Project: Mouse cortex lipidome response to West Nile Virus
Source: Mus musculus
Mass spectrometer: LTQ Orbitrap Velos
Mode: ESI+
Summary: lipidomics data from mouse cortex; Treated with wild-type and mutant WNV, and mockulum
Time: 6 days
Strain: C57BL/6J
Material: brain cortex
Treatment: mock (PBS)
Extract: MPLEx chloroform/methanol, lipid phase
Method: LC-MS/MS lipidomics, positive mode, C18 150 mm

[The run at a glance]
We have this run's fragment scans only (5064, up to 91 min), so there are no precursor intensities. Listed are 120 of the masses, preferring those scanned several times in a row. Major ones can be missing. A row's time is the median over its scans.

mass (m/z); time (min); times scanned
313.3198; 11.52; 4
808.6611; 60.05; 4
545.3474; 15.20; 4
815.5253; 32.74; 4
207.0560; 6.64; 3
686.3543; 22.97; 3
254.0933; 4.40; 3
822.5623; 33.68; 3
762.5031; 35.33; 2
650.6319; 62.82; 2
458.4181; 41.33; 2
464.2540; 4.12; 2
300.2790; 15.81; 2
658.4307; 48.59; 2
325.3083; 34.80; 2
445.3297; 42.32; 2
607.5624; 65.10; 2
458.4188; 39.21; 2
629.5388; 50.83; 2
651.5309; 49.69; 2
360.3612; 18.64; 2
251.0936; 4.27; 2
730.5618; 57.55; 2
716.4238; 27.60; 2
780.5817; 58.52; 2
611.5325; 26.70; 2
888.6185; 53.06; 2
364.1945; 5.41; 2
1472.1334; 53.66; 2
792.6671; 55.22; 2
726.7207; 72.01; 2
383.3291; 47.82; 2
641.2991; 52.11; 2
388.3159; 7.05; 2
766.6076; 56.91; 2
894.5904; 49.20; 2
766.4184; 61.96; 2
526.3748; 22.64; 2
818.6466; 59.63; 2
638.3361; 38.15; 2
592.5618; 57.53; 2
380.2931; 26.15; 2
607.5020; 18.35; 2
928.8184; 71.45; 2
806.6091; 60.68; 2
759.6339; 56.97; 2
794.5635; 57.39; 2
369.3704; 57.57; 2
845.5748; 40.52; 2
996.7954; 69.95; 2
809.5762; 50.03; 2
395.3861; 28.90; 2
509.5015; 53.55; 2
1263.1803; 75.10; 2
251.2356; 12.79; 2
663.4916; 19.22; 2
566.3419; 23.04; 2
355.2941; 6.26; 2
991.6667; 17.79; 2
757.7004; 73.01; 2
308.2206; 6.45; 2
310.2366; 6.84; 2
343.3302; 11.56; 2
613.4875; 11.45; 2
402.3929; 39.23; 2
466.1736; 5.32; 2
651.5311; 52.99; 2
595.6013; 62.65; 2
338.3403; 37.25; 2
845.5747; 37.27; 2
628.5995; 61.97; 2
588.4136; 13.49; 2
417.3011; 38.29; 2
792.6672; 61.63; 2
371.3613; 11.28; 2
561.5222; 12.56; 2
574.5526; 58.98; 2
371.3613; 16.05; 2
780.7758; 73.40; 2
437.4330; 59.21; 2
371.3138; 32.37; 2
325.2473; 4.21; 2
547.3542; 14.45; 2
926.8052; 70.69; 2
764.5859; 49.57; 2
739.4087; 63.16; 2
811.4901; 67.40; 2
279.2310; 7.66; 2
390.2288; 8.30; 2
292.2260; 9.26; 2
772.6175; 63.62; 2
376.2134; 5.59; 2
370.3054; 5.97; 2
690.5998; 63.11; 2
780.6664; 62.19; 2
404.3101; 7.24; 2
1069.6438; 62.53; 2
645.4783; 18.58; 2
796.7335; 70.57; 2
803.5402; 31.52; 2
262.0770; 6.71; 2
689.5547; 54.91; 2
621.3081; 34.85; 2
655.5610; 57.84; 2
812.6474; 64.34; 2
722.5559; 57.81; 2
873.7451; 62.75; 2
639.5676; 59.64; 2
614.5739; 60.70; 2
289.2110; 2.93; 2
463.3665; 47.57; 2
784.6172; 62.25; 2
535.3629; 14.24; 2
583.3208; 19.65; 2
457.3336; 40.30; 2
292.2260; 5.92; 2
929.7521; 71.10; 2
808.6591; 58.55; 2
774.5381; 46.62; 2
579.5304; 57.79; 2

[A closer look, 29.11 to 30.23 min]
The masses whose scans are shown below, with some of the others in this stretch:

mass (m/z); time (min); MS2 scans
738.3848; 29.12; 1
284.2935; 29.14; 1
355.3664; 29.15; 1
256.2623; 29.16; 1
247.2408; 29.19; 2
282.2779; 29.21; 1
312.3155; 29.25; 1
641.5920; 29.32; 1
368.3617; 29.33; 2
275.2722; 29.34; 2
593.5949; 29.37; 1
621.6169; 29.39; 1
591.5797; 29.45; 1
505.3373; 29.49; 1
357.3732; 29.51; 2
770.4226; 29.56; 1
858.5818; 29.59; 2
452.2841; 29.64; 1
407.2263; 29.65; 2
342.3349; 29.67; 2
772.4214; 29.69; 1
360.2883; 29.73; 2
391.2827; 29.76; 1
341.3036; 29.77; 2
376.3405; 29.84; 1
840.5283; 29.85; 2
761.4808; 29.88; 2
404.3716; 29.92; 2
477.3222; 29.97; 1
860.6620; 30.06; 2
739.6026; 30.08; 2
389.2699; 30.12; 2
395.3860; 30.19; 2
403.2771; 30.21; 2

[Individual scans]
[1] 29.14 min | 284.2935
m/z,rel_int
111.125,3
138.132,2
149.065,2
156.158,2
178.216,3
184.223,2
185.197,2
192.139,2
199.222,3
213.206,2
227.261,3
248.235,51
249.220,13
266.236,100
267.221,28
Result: Tentative composition C18H38NO+. Some main peaks are unassigned, so the spectrum may be mixed.

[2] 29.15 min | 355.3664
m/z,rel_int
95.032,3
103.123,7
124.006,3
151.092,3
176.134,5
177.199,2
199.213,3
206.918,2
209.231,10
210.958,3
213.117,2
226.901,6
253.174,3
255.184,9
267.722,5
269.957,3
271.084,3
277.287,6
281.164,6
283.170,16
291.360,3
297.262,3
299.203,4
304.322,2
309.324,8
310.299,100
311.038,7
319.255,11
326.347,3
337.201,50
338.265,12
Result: The ion is C22H47N2O+. A better scan would help confirm this.

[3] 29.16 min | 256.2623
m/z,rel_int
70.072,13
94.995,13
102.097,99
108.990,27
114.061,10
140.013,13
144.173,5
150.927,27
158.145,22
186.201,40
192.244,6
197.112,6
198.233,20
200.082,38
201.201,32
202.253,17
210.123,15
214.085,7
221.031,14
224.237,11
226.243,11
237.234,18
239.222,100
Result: Tentative composition C16H34NO+. A better scan would help confirm this.

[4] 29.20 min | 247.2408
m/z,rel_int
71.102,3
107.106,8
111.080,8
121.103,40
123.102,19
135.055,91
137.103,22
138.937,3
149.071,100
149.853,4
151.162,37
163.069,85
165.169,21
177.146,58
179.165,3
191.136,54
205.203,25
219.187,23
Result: The ion is C18H31+. A better scan would help confirm this. Some main peaks are unassigned, so the spectrum may be mixed.

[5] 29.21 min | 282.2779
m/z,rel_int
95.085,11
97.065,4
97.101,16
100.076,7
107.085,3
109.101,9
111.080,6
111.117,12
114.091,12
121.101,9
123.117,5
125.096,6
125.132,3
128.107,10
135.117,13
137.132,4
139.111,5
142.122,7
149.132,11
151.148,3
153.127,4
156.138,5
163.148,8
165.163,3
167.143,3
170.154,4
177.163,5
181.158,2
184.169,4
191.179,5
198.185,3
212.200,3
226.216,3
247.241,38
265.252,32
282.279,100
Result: Tentatively the lipid FA 18:1 amide (C18H35NO, [M+H]+).
Peaks:
  95.085 = C7H11+
  97.065 = C6H9O+
  97.101 = C7H13+
  100.076 = C5H10NO+
  107.085 = C8H11+
  109.101 = C8H13+
  111.080 = C7H11O+
  111.117 = C8H15+
  114.091 = C6H12NO+
  121.101 = C9H13+
  123.117 = C9H15+
  125.096 = C8H13O+
  125.132 = C9H17+
  128.107 = C7H14NO+
  135.117 = C10H15+
  137.132 = C10H17+
  139.111 = C9H15O+
  142.122 = C8H16NO+
  149.132 = C11H17+
  151.148 = C11H19+
  153.127 = C10H17O+
  156.138 = C9H18NO+
  165.163 = C12H21+
  167.143 = C11H19O+
  170.154 = C10H20NO+
  181.158 = C12H21O+
  184.169 = C11H22NO+ loss of C7H14
  198.185 = C12H24NO+ loss of C6H12
  212.200 = C13H26NO+ loss of C5H10
  226.216 = C14H28NO+ loss of C4H8
  247.241 = C18H31+ loss of H2O + NH3
  265.252 = C18H33O+ loss of NH3
  282.279 = C18H36NO+ (precursor)

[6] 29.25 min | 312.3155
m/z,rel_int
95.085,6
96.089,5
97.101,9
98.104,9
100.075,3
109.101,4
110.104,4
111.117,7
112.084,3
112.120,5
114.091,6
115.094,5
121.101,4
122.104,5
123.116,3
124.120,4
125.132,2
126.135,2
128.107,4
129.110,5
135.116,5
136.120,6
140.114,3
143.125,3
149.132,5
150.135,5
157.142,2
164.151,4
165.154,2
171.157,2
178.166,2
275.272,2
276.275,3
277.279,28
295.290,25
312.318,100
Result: Neutral losses: NH3 to 295.290, H2O + NH3 to 277.279. Small ions: 111.117 C8H15+, 109.101 C8H13+, 100.075 C5H10NO+, 97.101 C7H13+, 95.085 C7H11+. No confident formula. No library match.

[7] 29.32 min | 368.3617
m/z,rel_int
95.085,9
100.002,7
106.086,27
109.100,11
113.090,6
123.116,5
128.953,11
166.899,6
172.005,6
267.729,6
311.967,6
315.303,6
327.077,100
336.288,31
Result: Small ions: 123.116 C9H15+, 109.100 C8H13+, 106.086 C4H12NO2+, 95.085 C7H11+. No confident formula. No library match.

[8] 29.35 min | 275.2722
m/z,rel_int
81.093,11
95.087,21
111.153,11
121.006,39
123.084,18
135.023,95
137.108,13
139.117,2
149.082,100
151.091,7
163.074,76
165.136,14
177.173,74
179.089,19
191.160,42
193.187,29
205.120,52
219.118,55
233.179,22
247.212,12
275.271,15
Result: The ion is C20H35+. A better scan would help confirm this. Some main peaks are unassigned, so the spectrum may be mixed.

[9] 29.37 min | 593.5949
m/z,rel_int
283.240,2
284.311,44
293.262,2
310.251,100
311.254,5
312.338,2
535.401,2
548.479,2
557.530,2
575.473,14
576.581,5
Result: The ion is C38H77N2O2+. A better scan would help confirm this.

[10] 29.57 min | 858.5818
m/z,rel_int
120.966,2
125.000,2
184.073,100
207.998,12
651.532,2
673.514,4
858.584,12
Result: Tentatively CCCCCCCCC=CCCCCCCCC(=O)OCC(COP(=O)([O-])OCC[N+](C)(C)C)OC(=O)CCCC=CCC1C(O)CC(O)C1C=CC(O)CCCCC or a related isomer (C46H84NO11P, [M+H]+).
Peaks:
  184.073 = C5H15NO4P+
  858.584 = C46H85NO11P+ (precursor)

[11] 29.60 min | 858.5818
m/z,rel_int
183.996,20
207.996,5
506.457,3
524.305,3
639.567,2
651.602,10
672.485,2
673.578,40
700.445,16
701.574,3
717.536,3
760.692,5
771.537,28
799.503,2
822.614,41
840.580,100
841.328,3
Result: Tentative composition C46H85NO11P+. A better scan would help confirm this.

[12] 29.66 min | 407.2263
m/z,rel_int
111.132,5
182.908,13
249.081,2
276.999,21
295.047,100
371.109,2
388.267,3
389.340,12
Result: The ion is C20H39O4S2+. A better scan would help confirm this. Some main peaks are unassigned, so the spectrum may be mixed.

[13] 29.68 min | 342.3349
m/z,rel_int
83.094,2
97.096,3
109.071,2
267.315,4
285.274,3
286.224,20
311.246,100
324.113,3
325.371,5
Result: The ion is C21H44NO2+. A better scan would help confirm this. Some main peaks are unassigned, so the spectrum may be mixed.

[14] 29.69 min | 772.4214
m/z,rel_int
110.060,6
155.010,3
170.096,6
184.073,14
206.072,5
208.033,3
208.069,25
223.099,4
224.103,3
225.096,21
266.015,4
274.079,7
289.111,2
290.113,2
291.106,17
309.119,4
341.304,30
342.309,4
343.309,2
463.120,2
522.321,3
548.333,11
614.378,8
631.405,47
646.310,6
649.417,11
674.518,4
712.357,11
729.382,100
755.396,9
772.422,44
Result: Neutral losses: C2H8NO4P to 631.405. Small ions: 170.096 C12H12N+, 110.060 C6H8NO+. No confident formula. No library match.

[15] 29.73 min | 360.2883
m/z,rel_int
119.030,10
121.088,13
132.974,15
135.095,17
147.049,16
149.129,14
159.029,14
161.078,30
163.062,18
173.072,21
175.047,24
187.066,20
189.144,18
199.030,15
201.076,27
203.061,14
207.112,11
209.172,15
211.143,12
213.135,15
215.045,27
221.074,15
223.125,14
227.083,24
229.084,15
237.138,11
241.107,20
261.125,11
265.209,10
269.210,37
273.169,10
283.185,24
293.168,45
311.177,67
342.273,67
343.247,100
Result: Tentative composition C23H38NO2+. A better scan would help confirm this. Some main peaks are unassigned, so the spectrum may be mixed.

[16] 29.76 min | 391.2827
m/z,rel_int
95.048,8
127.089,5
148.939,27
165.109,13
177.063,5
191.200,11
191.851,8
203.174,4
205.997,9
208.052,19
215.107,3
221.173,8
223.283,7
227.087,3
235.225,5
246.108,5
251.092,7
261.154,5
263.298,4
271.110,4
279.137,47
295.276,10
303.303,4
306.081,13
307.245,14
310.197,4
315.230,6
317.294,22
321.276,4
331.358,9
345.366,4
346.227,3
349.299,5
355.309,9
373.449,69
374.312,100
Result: Tentative composition C24H39O4+. Some main peaks are unassigned, so the spectrum may be mixed.

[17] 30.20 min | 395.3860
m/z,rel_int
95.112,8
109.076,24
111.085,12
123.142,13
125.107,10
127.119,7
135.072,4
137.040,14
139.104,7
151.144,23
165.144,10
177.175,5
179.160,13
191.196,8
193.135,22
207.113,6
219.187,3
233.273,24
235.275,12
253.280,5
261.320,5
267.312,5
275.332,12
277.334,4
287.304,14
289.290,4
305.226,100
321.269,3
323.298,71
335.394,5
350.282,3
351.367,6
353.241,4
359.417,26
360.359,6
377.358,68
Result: The ion is C26H51O2+. A better scan would help confirm this. Some main peaks are unassigned, so the spectrum may be mixed.

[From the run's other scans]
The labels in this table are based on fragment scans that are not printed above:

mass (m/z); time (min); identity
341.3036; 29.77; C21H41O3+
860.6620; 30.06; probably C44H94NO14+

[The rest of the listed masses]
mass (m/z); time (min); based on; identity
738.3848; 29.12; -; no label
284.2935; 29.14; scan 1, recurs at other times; tentatively C18H38NO+ (the spectrum may be mixed) (perhaps background, or a peak's tail)
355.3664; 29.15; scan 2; probably C22H47N2O+
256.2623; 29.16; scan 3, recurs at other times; tentatively C16H34NO+ (perhaps background, or a peak's tail)
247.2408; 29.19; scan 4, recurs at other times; probably C18H31+ (the spectrum may be mixed) (perhaps background, or a peak's tail)
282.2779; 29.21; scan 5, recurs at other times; tentatively FA 18:1 amide, C18H35NO [M+H]+, usually a lab contaminant (perhaps background, or a peak's tail)
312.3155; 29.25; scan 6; no label
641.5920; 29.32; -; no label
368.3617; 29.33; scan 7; no label
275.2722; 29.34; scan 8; probably C20H35+ (the spectrum may be mixed)
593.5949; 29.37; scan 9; probably C38H77N2O2+
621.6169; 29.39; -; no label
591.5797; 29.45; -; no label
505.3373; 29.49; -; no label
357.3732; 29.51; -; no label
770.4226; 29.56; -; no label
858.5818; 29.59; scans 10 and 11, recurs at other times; tentatively CCCCCCCCC=CCCCCCCCC(=O)OCC(COP(=O)([O-])OCC[N+](C)(C)C)OC(=O)CCCC=CCC1C(O)CC(O)C1C=CC(O)CCCCC or an isomer, C46H84NO11P [M+H]+ (perhaps background, or a peak's tail)
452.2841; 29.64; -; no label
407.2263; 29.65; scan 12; probably C20H39O4S2+ (the spectrum may be mixed)
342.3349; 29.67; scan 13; probably C21H44NO2+ (the spectrum may be mixed)
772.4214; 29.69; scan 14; no label
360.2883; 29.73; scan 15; tentatively C23H38NO2+ (the spectrum may be mixed)
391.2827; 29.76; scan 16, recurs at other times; tentatively C24H39O4+ (the spectrum may be mixed) (perhaps background, or a peak's tail)
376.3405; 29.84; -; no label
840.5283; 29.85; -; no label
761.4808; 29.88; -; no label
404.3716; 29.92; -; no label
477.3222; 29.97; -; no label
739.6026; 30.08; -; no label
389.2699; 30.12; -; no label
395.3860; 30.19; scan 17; probably C26H51O2+ (the spectrum may be mixed)
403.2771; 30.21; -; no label